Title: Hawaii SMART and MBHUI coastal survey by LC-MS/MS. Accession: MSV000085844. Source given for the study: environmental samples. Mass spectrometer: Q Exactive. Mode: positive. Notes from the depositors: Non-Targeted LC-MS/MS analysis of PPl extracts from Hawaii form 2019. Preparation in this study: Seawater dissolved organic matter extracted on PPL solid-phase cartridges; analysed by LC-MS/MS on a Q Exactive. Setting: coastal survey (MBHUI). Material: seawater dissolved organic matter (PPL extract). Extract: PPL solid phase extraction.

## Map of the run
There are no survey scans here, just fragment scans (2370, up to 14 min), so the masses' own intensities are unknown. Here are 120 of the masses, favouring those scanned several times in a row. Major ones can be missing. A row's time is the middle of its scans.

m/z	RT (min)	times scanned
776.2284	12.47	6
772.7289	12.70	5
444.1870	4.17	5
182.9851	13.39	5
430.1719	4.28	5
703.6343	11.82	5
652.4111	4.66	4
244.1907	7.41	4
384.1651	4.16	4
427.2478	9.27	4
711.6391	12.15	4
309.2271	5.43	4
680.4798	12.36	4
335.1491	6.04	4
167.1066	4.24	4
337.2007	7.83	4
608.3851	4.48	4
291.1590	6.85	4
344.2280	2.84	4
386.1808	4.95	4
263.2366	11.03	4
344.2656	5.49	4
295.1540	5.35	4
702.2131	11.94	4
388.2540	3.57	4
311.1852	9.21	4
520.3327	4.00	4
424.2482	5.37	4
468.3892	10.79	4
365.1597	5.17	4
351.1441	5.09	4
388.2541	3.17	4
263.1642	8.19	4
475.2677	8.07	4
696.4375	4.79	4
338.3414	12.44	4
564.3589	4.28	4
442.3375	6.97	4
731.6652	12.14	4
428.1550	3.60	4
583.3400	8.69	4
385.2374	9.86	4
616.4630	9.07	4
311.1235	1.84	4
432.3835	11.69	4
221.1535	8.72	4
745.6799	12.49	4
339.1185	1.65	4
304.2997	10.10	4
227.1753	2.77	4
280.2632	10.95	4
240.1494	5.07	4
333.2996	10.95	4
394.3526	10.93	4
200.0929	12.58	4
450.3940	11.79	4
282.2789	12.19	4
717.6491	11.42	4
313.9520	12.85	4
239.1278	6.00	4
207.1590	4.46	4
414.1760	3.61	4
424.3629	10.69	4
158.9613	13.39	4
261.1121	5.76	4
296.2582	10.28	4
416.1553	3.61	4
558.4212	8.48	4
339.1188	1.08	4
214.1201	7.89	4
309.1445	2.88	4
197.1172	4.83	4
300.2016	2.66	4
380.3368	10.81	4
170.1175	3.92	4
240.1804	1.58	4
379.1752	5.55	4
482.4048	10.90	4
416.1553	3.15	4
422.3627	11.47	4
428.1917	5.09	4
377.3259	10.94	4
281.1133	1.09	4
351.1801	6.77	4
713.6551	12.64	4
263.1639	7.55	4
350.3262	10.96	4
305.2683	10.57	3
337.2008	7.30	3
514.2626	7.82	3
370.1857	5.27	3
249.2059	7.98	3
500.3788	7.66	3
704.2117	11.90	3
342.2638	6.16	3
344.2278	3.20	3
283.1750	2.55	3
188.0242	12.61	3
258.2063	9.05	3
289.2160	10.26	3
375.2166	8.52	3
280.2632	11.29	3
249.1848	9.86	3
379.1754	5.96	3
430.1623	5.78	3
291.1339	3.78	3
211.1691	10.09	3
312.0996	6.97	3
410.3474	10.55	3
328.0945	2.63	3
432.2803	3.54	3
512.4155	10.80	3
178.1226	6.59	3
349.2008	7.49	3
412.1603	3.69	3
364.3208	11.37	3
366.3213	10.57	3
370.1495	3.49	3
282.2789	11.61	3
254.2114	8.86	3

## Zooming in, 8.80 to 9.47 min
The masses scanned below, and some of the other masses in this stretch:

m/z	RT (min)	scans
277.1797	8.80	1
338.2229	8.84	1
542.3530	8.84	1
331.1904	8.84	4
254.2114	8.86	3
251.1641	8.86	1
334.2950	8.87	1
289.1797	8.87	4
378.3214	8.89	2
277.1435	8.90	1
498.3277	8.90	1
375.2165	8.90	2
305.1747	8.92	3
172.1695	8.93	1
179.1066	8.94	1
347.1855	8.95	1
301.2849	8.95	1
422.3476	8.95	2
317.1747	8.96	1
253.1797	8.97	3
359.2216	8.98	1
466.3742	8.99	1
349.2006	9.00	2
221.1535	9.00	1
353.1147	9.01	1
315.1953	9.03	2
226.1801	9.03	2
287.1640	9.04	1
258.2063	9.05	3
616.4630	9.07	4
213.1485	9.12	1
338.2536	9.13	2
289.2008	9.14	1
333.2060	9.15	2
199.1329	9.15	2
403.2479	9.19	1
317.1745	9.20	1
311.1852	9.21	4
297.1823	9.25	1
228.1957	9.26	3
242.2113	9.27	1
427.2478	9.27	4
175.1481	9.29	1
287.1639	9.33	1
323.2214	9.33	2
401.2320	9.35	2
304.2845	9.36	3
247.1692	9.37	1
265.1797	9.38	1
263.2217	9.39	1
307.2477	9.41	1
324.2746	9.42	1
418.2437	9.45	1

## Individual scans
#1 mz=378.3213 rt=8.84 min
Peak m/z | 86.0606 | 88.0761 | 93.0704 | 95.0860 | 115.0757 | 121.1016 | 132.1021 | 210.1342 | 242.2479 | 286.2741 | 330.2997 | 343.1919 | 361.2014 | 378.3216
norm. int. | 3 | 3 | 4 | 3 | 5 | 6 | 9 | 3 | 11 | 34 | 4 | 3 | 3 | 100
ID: Assigned product ions: 286.2741 C17H36NO2+, 242.2479 C15H32NO+, 132.1021 C6H14NO2+, 115.0757 C6H11O2+. Best ion formula, uncertain: C20H44NO5+.

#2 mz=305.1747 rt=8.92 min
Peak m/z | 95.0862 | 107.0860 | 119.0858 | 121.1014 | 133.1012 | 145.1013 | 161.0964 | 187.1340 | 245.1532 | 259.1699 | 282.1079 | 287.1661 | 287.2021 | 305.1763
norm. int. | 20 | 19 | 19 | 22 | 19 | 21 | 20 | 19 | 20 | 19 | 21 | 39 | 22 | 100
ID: Peaks explained: 259.1699 C17H23O2+, 245.1532 C16H21O2+, 187.1340 C10H19O3+, 161.0964 C11H13O+, 119.0858 C9H11+, 95.0862 C7H11+. Ion formula C18H25O4+; adduct and structure open.

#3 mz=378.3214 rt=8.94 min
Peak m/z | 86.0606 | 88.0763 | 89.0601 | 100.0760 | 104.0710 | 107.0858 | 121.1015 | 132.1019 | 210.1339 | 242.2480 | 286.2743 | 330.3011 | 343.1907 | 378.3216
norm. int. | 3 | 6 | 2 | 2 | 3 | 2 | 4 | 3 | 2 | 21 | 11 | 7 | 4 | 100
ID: Assigned ions: 330.3011 C19H40NO3+, 286.2743 C17H36NO2+, 242.2480 C15H32NO+, 132.1019 C6H14NO2+, 104.0710 C4H10NO2+, 88.0763 C4H10NO+. Ion formula C20H44NO5+; adduct and structure open.

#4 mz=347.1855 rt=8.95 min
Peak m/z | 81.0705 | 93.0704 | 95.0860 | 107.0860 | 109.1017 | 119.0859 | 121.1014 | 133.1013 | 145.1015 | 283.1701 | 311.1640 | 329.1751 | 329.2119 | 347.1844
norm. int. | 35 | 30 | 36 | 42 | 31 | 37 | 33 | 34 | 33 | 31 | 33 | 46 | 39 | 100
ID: Fragments: 329.1751 C20H25O4+, 119.0859 C9H11+, 107.0860 C8H11+. Ion formula C20H27O5+; adduct and structure open.

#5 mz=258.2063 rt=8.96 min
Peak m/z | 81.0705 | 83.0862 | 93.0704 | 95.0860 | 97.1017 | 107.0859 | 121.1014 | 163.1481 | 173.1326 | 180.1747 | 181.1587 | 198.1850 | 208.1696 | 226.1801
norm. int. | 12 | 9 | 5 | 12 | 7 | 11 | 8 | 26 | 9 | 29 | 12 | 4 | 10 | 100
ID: Fragment formulas: 226.1801 C13H24NO2+, 181.1587 C12H21O+, 180.1747 C12H22N+, 163.1481 C12H19+, 95.0860 C7H11+, 81.0705 C6H9+. Ion formula C14H28NO3+; adduct and structure open. Class: Fatty Acyls.

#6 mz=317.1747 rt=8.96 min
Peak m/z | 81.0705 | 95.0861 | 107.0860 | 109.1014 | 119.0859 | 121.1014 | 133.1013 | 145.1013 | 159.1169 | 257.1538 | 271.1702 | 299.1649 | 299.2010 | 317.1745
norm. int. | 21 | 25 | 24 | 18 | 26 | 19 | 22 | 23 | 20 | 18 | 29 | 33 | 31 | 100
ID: Assigned ions: 299.1649 C19H23O3+, 271.1702 C18H23O2+, 119.0859 C9H11+. Ion formula C19H25O4+; adduct and structure open.

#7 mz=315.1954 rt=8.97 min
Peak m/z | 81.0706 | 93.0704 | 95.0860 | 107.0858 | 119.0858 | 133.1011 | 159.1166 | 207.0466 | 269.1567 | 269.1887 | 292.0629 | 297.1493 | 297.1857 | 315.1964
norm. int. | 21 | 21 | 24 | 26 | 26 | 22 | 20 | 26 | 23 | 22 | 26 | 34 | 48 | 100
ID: Assigned product ions: 297.1857 C20H25O2+, 119.0858 C9H11+, 107.0858 C8H11+, 95.0860 C7H11+, 93.0704 C7H9+, 81.0706 C6H9+. Ion formula C20H27O3+; adduct and structure open.
Chance of each structure: 4-Oxoretinoic acid, CC(C=CC1=C(C)C(=O)CCC1(C)C)=CC=CC(C)=CC(=O)O as [M+H]+, p=7% | dihydroxyretinoate, CC(C=CC1=C(C)C(O)CCC1(C)CO)=CC=CC(C)=CC(=O)O as [M+H-H2O]+, p=6% | Momilactone A, C=CC1(C)CCC2C(=CC3OC(=O)C4(C)C(=O)CCC2(C)C34)C1 as [M+H]+, p=3% | something else, p=84%

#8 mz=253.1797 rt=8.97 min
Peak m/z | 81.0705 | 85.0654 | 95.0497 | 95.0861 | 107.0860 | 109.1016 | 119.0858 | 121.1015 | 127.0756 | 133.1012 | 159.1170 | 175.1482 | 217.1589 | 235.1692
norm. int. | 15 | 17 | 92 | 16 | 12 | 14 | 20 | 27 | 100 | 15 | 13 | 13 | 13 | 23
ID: Assigned product ions: 235.1692 C15H23O2+, 127.0756 C7H11O2+, 119.0858 C9H11+, 95.0861 C7H11+, 95.0497 C6H7O+, 85.0654 C5H9O+. Ion C15H25O3+, likely [M+H]+ of C15H24O3; structure open.

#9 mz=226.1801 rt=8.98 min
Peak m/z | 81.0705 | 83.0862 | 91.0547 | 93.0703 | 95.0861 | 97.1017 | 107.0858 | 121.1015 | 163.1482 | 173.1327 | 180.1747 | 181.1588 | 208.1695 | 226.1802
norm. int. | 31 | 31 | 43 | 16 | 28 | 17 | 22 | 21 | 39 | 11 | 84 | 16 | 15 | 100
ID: Fragment formulas: 180.1747 C12H22N+, 163.1482 C12H19+, 91.0547 C7H7+, 83.0862 C6H11+. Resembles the [M+H-H2O]+ spectrum of Brassylic acid (O=C(O)CCCCCCCCCCCC(=O)O, m/z 227.1642); the precursor differs by +HN -O. Ion formula C13H24NO2+. Suggests O replaced by NH (such as acid to amide). The scaffold is a hypothesis.

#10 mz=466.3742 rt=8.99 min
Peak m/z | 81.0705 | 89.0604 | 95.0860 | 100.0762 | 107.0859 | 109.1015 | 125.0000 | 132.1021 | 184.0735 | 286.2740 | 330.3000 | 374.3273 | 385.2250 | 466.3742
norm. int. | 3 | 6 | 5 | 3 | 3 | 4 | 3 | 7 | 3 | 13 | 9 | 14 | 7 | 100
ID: Ion C24H52NO7+, likely [M]+ of C24H52NO7; structure open.

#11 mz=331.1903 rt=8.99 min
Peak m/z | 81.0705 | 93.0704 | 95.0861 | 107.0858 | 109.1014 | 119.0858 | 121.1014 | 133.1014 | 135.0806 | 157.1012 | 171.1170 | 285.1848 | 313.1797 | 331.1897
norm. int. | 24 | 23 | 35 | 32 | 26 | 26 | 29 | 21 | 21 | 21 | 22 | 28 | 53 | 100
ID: Assigned ions: 313.1797 C20H25O3+, 285.1848 C19H25O2+, 107.0858 C8H11+, 95.0861 C7H11+. Ion formula C20H27O4+; adduct and structure open.

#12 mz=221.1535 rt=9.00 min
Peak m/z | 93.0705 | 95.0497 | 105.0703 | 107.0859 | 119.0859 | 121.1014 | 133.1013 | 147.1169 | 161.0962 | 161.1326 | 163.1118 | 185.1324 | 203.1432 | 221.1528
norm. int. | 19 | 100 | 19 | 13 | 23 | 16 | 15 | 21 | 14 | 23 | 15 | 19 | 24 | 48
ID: Fragments: 203.1432 C14H19O+, 95.0497 C6H7O+. Ion formula C14H21O2+; adduct and structure open.

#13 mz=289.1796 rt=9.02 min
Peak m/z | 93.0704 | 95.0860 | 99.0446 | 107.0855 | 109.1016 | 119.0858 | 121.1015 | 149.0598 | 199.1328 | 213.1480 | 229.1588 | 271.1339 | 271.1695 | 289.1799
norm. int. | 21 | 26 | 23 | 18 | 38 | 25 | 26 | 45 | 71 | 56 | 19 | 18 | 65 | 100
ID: Fragments: 271.1695 C18H23O2+, 199.1328 C11H19O3+. Ion formula C18H25O3+; adduct and structure open.

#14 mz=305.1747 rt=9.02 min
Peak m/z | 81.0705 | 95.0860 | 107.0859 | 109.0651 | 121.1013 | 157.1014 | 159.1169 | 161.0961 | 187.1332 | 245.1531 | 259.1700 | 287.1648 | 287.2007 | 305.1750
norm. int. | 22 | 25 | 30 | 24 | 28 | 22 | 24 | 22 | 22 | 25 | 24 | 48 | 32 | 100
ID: Ion formula C18H25O4+; adduct and structure open.

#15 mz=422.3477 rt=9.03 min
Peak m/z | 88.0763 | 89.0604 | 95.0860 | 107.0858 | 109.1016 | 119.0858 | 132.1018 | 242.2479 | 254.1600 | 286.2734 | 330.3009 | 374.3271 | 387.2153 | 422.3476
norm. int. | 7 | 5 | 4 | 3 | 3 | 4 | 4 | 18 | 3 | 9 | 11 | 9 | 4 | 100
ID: Ion formula C22H48NO6+; adduct and structure open. A better scan would help confirm this.

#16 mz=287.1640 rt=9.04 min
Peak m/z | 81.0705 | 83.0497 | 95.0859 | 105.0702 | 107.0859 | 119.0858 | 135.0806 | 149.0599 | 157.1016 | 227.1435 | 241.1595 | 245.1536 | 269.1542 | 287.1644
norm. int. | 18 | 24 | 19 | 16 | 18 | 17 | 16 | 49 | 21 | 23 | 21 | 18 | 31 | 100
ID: Fragments: 269.1542 C18H21O2+, 227.1435 C16H19O+, 149.0599 C9H9O2+, 83.0497 C5H7O+. Ion formula C18H23O3+; adduct and structure open.

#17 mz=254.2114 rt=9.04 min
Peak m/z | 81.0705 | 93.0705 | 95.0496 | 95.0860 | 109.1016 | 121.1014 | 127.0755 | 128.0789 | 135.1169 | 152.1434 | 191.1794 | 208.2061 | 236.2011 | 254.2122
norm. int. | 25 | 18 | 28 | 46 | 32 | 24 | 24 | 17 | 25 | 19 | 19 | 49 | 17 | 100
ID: Assigned product ions: 208.2061 C14H26N+, 135.1169 C10H15+, 109.1016 C8H13+, 95.0860 C7H11+, 95.0496 C6H7O+, 81.0705 C6H9+. Ion formula C15H28NO2+; adduct and structure open.

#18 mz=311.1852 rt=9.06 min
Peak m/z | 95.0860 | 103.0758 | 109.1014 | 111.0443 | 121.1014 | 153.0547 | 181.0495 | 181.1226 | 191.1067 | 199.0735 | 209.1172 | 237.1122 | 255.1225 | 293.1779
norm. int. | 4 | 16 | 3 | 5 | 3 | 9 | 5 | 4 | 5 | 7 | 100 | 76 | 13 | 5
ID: Assigned product ions: 237.1122 C13H17O4+, 209.1172 C12H17O3+, 103.0758 C5H11O2+. Best ion formula, uncertain: C17H27O5+.

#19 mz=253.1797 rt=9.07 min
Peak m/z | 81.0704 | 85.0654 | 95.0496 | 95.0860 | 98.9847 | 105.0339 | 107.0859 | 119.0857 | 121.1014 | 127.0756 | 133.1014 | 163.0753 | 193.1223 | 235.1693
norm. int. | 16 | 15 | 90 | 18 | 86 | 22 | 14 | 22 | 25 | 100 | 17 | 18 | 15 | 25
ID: Peaks explained: 127.0756 C7H11O2+, 95.0496 C6H7O+. Ion C15H25O3+, likely [M+H]+ of C15H24O3; structure open.

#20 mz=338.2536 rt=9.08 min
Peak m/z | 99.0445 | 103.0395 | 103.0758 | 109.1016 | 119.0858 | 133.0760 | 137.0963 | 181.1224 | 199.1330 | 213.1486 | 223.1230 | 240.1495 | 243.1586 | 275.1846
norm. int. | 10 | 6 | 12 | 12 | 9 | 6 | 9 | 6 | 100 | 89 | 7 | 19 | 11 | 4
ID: Ion C16H36NO6+, likely [M+NH4]+ of C16H32O6; structure open. Some main peaks are unassigned, so the spectrum may be mixed.

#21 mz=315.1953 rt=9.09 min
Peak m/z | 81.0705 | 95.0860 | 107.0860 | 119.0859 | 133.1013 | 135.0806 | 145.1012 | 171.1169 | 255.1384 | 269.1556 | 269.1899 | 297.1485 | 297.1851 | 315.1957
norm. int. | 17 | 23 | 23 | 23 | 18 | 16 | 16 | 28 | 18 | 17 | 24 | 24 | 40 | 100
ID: Assigned product ions: 297.1851 C20H25O2+, 269.1899 C19H25O+, 171.1169 C13H15+, 107.0860 C8H11+. Ion formula C20H27O3+; adduct and structure open.

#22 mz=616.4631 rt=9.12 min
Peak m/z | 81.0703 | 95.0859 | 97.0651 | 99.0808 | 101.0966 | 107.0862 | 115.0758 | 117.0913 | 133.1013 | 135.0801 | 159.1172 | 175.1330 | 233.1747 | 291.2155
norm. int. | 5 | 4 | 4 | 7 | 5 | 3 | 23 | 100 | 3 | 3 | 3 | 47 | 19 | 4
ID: Fragments: 233.1747 C12H25O4+, 175.1330 C9H19O3+, 117.0913 C6H13O2+, 115.0758 C6H11O2+, 99.0808 C6H11O+, 81.0703 C6H9+. PPG (10), CC(O)COC(C)COC(C)COC(C)COC(C)COC(C)COC(C)COC(C)COC(C)COC(C)CO or a close isomer (C30H62O11, [M+NH4]+). Class: Organooxygen compounds.
Chance of each structure for C30H62O11 [M+NH4]+: PPG (10), CC(O)COC(C)COC(C)COC(C)COC(C)COC(C)COC(C)COC(C)COC(C)COC(C)CO, p=47% | CC(O)COC(C)COC(C)COC(C)COC(C)COCC(C)OCC(C)OCC(C)OCC(C)OCC(C)O, p=10% | something else, p=43%

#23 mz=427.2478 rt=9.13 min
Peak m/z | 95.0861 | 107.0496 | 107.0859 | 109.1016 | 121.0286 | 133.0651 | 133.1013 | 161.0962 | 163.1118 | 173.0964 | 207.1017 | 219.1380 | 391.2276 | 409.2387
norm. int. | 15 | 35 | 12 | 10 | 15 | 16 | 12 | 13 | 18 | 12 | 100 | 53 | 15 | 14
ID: Fragments: 219.1380 C14H19O2+, 207.1017 C12H15O3+, 163.1118 C11H15O+, 133.0651 C9H9O+, 107.0496 C7H7O+, 95.0861 C7H11+. Ion formula C26H35O5+; adduct and structure open.

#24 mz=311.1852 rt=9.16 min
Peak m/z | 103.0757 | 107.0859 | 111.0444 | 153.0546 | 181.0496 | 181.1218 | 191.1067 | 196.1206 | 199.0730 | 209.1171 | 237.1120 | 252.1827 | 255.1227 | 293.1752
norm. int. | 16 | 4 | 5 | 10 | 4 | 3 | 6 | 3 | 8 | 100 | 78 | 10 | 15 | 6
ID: Fragment formulas: 237.1120 C13H17O4+, 209.1171 C12H17O3+. Best ion formula, uncertain: C17H27O5+.

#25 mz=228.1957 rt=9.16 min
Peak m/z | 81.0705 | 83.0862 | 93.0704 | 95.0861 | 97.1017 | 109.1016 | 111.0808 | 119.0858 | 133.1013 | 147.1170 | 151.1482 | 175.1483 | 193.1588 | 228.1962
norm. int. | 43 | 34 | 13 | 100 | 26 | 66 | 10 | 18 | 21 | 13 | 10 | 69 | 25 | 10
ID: Fragments: 175.1483 C13H19+, 109.1016 C8H13+, 97.1017 C7H13+, 95.0861 C7H11+, 83.0862 C6H11+, 81.0705 C6H9+. Ion formula C13H26NO2+; adduct and structure open. Class: Fatty Acyls.

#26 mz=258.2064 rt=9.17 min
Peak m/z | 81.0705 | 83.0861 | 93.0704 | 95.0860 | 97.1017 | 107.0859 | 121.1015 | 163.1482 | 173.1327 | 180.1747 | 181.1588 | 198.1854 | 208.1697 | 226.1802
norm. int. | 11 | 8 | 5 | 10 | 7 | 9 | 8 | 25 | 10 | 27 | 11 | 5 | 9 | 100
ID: Assigned product ions: 226.1802 C13H24NO2+, 181.1588 C12H21O+, 180.1747 C12H22N+, 163.1482 C12H19+, 95.0860 C7H11+, 81.0705 C6H9+. Ion formula C14H28NO3+; adduct and structure open. Class: Fatty Acyls.

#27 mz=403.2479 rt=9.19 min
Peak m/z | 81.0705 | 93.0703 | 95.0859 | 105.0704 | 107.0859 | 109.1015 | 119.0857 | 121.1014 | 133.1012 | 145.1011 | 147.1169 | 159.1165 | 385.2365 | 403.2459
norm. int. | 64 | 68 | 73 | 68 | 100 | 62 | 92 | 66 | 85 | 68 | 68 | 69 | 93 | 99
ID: Fragment formulas: 159.1165 C12H15+, 119.0857 C9H11+, 107.0859 C8H11+, 95.0859 C7H11+. Ion C24H35O5+, likely [M+H]+ of C24H34O5; structure open.

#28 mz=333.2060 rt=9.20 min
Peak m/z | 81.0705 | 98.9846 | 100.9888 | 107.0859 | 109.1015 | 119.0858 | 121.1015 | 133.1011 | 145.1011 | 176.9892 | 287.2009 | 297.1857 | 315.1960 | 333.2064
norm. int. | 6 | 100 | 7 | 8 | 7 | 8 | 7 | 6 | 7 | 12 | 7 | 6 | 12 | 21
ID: Ion formula C20H29O4+; adduct and structure open. Some main peaks are unassigned, so the spectrum may be mixed.

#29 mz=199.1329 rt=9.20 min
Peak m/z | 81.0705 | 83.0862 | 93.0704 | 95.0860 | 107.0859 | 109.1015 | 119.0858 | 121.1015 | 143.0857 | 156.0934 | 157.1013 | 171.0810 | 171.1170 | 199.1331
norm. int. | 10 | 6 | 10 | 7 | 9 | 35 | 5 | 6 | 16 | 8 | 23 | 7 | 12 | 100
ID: Assigned product ions: 109.1015 C8H13+, 107.0859 C8H11+, 93.0704 C7H9+, 81.0705 C6H9+. Ion C11H19O3+, likely [M+H]+ of C11H18O3; structure open.

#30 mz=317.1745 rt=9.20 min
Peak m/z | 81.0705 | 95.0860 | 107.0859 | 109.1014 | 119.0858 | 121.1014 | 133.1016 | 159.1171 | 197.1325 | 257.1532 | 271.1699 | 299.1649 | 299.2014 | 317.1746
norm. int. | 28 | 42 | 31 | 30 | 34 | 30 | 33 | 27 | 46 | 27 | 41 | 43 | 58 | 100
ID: Assigned ions: 299.1649 C19H23O3+, 197.1325 C15H17+. Ion formula C19H25O4+; adduct and structure open.

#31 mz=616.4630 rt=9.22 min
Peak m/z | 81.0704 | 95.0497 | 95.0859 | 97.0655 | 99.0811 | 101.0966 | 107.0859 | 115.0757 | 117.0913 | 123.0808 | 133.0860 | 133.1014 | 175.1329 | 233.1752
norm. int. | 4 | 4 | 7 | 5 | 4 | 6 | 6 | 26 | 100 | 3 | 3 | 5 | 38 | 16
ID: Assigned product ions: 233.1752 C12H25O4+, 175.1329 C9H19O3+, 117.0913 C6H13O2+, 115.0757 C6H11O2+, 101.0966 C6H13O+, 95.0859 C7H11+. Likely PPG (10), CC(O)COC(C)COC(C)COC(C)COC(C)COC(C)COC(C)COC(C)COC(C)COC(C)CO or a close isomer (C30H62O11, [M+NH4]+). Class: Organooxygen compounds.
Chance of each structure for C30H62O11 [M+NH4]+: PPG (10), CC(O)COC(C)COC(C)COC(C)COC(C)COC(C)COC(C)COC(C)COC(C)COC(C)CO, p=22% | something else, p=78%

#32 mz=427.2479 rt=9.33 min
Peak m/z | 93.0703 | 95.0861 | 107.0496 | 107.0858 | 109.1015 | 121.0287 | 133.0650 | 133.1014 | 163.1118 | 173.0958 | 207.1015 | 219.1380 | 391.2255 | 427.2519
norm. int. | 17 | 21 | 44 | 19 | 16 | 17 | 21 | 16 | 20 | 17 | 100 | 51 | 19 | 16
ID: Fragments: 219.1380 C14H19O2+, 207.1015 C12H15O3+, 107.0496 C7H7O+. Ion formula C26H35O5+; adduct and structure open.

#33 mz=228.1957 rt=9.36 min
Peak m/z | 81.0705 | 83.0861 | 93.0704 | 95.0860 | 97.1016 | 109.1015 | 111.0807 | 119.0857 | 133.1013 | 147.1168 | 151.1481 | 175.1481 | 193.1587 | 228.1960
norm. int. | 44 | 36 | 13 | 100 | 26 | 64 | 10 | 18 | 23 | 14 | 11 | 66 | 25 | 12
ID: Peaks explained: 175.1481 C13H19+, 109.1015 C8H13+, 97.1016 C7H13+, 95.0860 C7H11+, 83.0861 C6H11+, 81.0705 C6H9+. Ion formula C13H26NO2+; adduct and structure open. Class: Fatty Acyls.

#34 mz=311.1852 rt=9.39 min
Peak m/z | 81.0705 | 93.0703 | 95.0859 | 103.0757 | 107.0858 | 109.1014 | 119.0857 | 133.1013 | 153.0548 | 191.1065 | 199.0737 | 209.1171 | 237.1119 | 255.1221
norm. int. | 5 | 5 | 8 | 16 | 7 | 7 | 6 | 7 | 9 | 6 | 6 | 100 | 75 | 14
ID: Peaks explained: 237.1119 C13H17O4+, 209.1171 C12H17O3+. Ion C17H27O5+, likely [M+H]+ of C17H26O5; structure open.

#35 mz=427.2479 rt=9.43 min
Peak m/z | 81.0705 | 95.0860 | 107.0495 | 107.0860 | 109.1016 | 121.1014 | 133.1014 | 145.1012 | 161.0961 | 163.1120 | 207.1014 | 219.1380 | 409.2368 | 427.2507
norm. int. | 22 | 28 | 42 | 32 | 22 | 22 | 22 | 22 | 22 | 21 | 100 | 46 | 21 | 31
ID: Assigned ions: 219.1380 C14H19O2+, 207.1014 C12H15O3+. Ion formula C26H35O5+; adduct and structure open.

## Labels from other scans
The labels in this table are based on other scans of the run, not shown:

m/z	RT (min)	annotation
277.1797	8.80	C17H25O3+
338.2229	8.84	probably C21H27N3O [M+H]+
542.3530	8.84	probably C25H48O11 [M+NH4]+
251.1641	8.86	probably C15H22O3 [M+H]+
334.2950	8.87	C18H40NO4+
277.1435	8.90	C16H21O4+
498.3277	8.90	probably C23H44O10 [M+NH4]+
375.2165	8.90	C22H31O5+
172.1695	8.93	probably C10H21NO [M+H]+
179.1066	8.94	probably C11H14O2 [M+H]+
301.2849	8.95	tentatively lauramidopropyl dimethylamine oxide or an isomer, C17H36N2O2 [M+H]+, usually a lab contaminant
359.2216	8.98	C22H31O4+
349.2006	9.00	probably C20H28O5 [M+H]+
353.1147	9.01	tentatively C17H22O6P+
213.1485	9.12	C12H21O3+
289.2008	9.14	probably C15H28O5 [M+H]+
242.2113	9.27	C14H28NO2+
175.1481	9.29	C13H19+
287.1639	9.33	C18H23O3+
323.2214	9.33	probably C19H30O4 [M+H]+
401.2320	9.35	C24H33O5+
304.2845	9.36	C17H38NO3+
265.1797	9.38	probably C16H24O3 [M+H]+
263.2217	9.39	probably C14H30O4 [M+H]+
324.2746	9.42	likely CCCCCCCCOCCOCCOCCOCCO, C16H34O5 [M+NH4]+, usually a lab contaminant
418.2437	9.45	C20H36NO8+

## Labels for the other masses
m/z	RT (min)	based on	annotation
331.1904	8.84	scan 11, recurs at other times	C20H27O4+ (perhaps background, or a peak's tail)
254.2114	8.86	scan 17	C15H28NO2+
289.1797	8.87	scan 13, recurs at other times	C18H25O3+ (perhaps background, or a peak's tail)
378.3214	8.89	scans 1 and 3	tentatively C20H44NO5+
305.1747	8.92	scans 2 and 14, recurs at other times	C18H25O4+ (perhaps background, or a peak's tail)
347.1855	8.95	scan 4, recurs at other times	C20H27O5+ (perhaps background, or a peak's tail)
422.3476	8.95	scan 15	probably C22H48NO6+
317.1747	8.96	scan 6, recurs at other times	C19H25O4+ (perhaps background, or a peak's tail)
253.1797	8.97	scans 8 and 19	probably C15H24O3 [M+H]+
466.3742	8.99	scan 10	probably C24H52NO7 [M]+
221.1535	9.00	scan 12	C14H21O2+
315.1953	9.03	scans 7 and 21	C20H27O3+
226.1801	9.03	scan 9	C13H24NO2+
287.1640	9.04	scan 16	C18H23O3+
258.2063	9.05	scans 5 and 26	C14H28NO3+
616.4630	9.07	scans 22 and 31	PPG (10) or an isomer, C30H62O11 [M+NH4]+, usually a lab contaminant
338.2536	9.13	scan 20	probably C16H32O6 [M+NH4]+ (the spectrum may be mixed)
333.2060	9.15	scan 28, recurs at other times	probably C20H29O4+ (the spectrum may be mixed) (perhaps background, or a peak's tail)
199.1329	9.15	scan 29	probably C11H18O3 [M+H]+
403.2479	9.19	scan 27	probably C24H34O5 [M+H]+
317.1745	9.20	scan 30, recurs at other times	C19H25O4+ (perhaps background, or a peak's tail)
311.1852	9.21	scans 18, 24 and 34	probably C17H26O5 [M+H]+
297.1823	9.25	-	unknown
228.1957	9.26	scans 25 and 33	C13H26NO2+
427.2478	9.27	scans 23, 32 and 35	C26H35O5+
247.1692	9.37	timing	probably [M+H-H2O]+ of the molecule that gives 265.1797 (C16H24O3)
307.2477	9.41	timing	probably [M+H]+ of the molecule that gives 324.2746 (likely CCCCCCCCOCCOCCOCCOCCO), usually a lab contaminant

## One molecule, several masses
- At 9.38 min, 2 masses probably come from one molecule, C16H24O3: 265.1797 [M+H]+ and 247.1692 [M+H-H2O]+.
- At 9.42 min, 2 masses probably come from one molecule, likely CCCCCCCCOCCOCCOCCOCCO (C16H34O5), usually a lab contaminant: 324.2746 [M+NH4]+ and 307.2477 [M+H]+.